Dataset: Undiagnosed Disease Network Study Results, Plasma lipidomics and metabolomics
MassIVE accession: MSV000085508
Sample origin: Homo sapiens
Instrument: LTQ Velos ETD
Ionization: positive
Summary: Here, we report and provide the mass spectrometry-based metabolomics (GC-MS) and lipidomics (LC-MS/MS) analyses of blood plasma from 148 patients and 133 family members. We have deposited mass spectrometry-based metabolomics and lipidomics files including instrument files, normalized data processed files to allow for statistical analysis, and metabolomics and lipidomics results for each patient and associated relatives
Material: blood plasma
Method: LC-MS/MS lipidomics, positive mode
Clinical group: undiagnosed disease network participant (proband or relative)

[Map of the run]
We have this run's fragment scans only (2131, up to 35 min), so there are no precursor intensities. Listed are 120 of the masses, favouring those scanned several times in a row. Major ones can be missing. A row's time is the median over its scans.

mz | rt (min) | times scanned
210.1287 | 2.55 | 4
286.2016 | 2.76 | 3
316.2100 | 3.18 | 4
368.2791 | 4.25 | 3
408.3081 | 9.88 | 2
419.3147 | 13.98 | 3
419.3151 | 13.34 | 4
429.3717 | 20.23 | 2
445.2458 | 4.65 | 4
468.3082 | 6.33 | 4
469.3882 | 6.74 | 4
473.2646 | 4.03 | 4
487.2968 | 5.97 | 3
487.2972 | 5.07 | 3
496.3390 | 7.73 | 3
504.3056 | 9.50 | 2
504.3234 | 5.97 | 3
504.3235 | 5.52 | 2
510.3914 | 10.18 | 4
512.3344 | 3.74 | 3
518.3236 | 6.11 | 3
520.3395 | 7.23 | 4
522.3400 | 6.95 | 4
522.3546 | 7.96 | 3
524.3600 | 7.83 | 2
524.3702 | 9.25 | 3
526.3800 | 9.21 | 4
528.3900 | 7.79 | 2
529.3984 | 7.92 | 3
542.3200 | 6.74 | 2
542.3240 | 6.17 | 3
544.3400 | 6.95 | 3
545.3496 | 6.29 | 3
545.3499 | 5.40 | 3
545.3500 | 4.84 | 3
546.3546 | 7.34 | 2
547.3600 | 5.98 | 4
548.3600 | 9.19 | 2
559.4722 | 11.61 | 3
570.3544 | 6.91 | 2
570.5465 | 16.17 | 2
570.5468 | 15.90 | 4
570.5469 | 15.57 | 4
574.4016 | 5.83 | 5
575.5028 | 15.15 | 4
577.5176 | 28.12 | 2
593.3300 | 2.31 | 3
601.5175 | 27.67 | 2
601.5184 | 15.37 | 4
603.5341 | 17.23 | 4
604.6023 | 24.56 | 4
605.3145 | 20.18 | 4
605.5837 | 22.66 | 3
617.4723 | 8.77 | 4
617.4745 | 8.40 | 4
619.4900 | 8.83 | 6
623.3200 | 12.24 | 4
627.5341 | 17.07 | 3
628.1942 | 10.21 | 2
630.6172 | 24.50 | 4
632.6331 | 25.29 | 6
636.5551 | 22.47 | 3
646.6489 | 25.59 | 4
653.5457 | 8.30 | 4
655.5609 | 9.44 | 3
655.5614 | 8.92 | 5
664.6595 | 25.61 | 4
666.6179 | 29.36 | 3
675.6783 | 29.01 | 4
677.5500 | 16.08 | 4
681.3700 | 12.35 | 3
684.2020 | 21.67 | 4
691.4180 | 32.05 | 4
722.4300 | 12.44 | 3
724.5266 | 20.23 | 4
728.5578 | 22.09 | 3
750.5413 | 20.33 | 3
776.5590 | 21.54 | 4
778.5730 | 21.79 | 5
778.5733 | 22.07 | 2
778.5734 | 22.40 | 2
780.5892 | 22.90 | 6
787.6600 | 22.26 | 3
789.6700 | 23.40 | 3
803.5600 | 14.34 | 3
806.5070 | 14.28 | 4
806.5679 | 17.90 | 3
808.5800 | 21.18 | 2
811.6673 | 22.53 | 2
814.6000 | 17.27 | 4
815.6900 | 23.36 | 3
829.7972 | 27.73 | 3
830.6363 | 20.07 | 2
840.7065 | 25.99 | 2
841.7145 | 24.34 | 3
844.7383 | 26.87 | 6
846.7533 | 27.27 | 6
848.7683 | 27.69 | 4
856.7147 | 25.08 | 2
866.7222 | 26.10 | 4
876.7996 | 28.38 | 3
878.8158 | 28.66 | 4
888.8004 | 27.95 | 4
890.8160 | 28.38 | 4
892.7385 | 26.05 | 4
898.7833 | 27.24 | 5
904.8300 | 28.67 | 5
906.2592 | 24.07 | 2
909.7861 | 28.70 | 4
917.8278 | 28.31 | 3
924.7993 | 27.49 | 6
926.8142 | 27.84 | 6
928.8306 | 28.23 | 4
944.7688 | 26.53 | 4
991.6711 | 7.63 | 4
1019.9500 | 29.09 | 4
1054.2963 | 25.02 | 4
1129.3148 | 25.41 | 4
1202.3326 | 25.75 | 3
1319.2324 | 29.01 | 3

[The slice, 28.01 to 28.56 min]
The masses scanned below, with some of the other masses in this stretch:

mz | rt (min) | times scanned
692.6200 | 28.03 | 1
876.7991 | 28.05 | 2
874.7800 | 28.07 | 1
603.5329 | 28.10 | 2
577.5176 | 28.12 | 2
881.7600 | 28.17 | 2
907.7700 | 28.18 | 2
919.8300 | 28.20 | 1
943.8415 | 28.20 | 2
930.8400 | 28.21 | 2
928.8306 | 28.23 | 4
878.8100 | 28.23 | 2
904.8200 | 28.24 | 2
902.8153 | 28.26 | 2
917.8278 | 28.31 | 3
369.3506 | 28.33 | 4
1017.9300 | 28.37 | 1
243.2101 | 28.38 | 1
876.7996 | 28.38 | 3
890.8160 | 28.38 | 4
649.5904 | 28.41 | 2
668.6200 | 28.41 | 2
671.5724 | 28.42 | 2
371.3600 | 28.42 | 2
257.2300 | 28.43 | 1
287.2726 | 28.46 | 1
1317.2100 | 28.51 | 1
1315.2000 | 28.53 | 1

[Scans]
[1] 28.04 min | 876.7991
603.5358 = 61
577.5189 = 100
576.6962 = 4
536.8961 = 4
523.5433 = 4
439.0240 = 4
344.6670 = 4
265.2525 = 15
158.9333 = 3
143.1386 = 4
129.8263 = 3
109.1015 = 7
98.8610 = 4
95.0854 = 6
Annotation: Level 3: TG 52:2 | C55H102O6 | [M+NH4]+. Only the total of carbons and double bonds is known.
Annotated peaks:
- 95.0854 C7H11+
- 109.1015 C8H13+
- 265.2525 C18H33O+
- 577.5189 C37H69O4+
- 603.5358 C39H71O4+

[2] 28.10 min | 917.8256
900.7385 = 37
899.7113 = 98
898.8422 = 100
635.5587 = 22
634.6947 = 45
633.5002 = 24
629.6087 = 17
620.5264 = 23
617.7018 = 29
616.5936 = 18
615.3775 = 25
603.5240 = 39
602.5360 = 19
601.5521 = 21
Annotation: Tentative composition C57H109N2O6+. This scan alone may not settle the call.

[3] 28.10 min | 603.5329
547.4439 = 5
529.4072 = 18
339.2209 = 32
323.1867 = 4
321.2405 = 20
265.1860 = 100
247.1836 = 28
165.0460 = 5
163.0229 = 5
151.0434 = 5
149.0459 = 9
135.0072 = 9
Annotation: Tentative composition C39H71O4+. This scan alone may not settle the call. Much of the strong signal is not assigned to this ion.

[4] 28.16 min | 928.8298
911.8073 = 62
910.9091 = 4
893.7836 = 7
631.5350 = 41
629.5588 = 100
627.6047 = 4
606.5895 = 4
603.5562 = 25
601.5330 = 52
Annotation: Tentative composition C59H110NO6+. This scan alone may not settle the call. Confidence 0.75.
Annotated peaks:
- 603.5562 C36H75O6+
- 911.8073 C59H107O6+

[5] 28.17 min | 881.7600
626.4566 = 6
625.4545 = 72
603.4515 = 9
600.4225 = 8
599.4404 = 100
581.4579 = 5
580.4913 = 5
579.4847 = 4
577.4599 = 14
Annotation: Tentative composition C57H101O6+. This scan alone may not settle the call. Much of the strong signal is not assigned to this ion.

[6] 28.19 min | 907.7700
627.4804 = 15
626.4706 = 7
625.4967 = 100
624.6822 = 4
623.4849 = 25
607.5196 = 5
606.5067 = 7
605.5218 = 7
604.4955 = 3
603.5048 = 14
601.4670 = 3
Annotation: Composition C57H104NaO6+; not identified further. This scan alone may not settle the call. Much of the strong signal is not assigned to this ion.

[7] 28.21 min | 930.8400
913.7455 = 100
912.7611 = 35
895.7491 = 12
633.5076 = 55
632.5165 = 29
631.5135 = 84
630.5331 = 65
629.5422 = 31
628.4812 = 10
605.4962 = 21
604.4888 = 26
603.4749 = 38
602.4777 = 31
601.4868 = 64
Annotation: Tentative composition C59H110NO6+. What was isolated is the M+2 isotope of that ion.

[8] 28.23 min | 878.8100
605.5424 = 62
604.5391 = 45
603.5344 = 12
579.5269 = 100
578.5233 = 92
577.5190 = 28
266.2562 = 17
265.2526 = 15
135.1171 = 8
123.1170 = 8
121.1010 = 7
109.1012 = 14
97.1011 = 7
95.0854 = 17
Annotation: Tentative composition C55H106NO6+. What was isolated is the M+2 isotope of that ion.

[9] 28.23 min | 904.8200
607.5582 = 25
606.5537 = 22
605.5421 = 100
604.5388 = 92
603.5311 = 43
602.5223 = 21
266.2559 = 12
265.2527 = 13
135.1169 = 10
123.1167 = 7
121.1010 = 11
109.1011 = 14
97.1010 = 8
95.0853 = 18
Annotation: Tentative composition C57H108NO6+. What was isolated is the M+2 isotope of that ion.

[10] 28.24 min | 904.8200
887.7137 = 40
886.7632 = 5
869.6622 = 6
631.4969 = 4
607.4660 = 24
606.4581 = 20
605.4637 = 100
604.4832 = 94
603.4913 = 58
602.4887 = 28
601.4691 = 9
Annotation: Tentative composition C57H108NO6+. What was isolated is the M+2 isotope of that ion.

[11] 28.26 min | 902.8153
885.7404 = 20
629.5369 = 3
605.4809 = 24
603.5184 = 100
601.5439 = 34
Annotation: Tentative composition C57H108NO6+.

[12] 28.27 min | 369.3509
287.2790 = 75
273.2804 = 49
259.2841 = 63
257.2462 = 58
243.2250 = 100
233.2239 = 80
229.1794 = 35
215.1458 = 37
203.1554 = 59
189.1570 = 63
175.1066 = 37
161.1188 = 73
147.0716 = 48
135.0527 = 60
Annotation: Tentative composition C27H45+. This scan alone may not settle the call. Much of the strong signal is not assigned to this ion.

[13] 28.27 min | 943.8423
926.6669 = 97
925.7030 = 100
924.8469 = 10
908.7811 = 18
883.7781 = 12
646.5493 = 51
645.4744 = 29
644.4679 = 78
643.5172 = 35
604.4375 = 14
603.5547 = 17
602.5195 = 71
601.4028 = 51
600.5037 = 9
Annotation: Tentative composition C59H111N2O6+. Another ion of the same compound would help confirm this. Much of the strong signal is not assigned to this ion.

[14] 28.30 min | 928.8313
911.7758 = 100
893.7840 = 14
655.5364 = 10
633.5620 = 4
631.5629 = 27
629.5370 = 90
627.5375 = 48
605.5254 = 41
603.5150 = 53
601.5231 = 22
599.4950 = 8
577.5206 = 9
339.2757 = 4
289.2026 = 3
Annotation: Composition C59H110NO6+; not identified further. Much of the strong signal is not assigned to this ion.

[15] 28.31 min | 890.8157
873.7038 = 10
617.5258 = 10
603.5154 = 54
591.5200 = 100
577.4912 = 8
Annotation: Composition C56H108NO6+; not identified further.

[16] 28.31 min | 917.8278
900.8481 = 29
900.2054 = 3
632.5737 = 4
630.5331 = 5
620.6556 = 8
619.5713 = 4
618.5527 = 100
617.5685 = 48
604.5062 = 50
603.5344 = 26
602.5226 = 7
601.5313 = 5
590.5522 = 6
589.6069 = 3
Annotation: Tentative composition C57H109N2O6+. Another ion of the same compound would help confirm this. Confidence 0.82.
Annotated peaks:
- 590.5522 C38H72NO3+
- 601.5313 C38H69N2O3+
- 603.5344 C39H71O4+
- 604.5062 C38H68O5+•

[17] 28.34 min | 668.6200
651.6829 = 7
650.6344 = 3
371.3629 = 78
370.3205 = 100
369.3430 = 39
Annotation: Tentative composition C41H82NO5+. This scan alone may not settle the call.

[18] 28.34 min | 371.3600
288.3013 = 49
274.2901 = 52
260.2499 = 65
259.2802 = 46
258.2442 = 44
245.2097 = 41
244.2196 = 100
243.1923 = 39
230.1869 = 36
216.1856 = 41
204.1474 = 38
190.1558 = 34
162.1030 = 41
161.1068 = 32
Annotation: Low-mass fragments fit 162.1030 C9H12N3+.

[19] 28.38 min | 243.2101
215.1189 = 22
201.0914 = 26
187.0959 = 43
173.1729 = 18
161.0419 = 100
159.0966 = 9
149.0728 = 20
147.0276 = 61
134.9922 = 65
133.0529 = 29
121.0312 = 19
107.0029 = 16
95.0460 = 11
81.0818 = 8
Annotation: Composition C18H27+; not identified further. This scan alone may not settle the call. Much of the strong signal is not assigned to this ion.

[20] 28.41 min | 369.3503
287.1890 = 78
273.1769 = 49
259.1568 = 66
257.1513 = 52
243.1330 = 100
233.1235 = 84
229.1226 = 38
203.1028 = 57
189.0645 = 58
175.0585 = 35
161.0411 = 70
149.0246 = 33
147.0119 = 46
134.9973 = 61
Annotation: Composition C27H45+; not identified further. This scan alone may not settle the call. Much of the strong signal is not assigned to this ion.

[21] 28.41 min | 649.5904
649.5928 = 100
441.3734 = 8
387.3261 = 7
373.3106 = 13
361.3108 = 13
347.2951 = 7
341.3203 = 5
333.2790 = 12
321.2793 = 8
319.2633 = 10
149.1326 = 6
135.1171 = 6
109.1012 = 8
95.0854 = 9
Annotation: Tentative composition C45H77O2+. Confidence 0.77.
Annotated peaks:
- 95.0854 C7H11+
- 109.1012 C8H13+
- 135.1171 C10H15+
- 149.1326 C11H17+
- 319.2633 C21H35O2+
- 321.2793 C21H37O2+
- 333.2790 C22H37O2+
- 341.3203 C25H41+
- 347.2951 C23H39O2+
- 361.3108 C24H41O2+
- 373.3106 C25H41O2+
- 387.3261 C26H43O2+
- 441.3734 C30H49O2+
- 649.5928 C45H77O2+ precursor

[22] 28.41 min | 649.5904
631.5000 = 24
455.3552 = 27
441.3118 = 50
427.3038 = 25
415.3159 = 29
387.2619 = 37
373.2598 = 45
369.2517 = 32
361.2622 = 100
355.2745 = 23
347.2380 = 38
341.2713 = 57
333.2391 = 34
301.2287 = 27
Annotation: Tentative composition C45H77O2+. This scan alone may not settle the call. Much of the strong signal is not assigned to this ion.

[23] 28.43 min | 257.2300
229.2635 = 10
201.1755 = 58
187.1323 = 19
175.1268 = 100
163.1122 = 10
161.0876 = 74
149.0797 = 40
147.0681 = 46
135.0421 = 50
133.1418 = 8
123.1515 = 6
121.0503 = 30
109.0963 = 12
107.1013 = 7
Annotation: Unassigned.

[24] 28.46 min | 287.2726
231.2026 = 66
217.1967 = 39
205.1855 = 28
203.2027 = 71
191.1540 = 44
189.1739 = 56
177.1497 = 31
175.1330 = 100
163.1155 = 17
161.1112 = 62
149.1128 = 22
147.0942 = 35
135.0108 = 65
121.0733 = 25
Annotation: Composition C21H35+; not identified further. This scan alone may not settle the call. Much of the strong signal is not assigned to this ion.

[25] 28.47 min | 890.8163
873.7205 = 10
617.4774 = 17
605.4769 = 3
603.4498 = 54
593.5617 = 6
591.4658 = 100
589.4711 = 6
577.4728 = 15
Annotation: Composition C56H108NO6+; not identified further. This scan alone may not settle the call. Much of the strong signal is not assigned to this ion.

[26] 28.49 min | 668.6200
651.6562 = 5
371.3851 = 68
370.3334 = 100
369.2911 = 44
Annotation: Tentative composition C41H82NO5+. This scan alone may not settle the call.

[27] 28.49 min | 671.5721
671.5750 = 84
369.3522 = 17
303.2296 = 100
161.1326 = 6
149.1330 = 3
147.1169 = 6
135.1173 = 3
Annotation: Level 3: C45H76O2 | [M+Na]+ | CE 18:2 or isomer.
Annotated peaks:
- 161.1326 C12H17+
- 303.2296 C18H32NaO2+
- 369.3522 C27H45+
- 671.5750 C45H76NaO2+ precursor

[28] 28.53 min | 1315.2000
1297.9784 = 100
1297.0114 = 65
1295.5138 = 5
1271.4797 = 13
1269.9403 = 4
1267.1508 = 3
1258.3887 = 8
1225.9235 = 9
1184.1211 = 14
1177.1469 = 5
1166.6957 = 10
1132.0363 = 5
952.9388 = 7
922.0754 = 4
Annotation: Composition C90H156NO4+; not identified further. Another ion of the same compound would help confirm this. Much of the strong signal is not assigned to this ion.

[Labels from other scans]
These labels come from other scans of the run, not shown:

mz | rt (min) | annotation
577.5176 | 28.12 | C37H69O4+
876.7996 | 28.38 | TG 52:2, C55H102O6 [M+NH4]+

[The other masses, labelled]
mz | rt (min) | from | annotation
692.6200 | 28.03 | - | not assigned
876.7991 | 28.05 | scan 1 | TG 52:2, C55H102O6 [M+NH4]+
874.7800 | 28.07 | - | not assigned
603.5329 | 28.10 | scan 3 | tentatively C39H71O4+ (the spectrum may be mixed)
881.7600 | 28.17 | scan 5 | tentatively C57H101O6+ (the spectrum may be mixed)
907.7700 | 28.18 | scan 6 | probably C57H104NaO6+ (the spectrum may be mixed)
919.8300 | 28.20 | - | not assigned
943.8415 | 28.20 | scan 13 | tentatively C59H111N2O6+ (the spectrum may be mixed)
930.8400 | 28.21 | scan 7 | perhaps an isotope peak of C59H110NO6+
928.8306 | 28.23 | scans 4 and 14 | tentatively C59H110NO6+
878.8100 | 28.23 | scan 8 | perhaps an isotope peak of C55H106NO6+
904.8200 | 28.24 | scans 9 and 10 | perhaps an isotope peak of C57H108NO6+
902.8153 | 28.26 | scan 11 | tentatively C57H108NO6+
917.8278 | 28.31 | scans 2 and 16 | tentatively C57H109N2O6+
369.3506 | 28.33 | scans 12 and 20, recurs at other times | tentatively C27H45+ (the spectrum may be mixed) (perhaps background, or a peak's tail)
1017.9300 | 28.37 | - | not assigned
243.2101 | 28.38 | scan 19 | probably C18H27+ (the spectrum may be mixed)
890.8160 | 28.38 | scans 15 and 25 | probably C56H108NO6+
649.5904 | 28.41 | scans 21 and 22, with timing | probably [M+H]+ of the molecule that gives 671.5724 (tentatively CE 18:2 or an isomer)
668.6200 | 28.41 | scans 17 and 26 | tentatively C41H82NO5+
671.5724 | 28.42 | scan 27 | tentatively CE 18:2 or an isomer, C45H76O2 [M+Na]+
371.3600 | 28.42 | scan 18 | not assigned
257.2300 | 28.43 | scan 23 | not assigned
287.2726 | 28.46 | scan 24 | probably C21H35+ (the spectrum may be mixed)
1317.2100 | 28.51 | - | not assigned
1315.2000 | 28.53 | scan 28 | probably C90H156NO4+ (the spectrum may be mixed)

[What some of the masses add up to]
- At 28.42 min, 2 masses probably come from one molecule, tentatively CE 18:2 or an isomer (C45H76O2): 671.5724 [M+Na]+ and 649.5904 [M+H]+.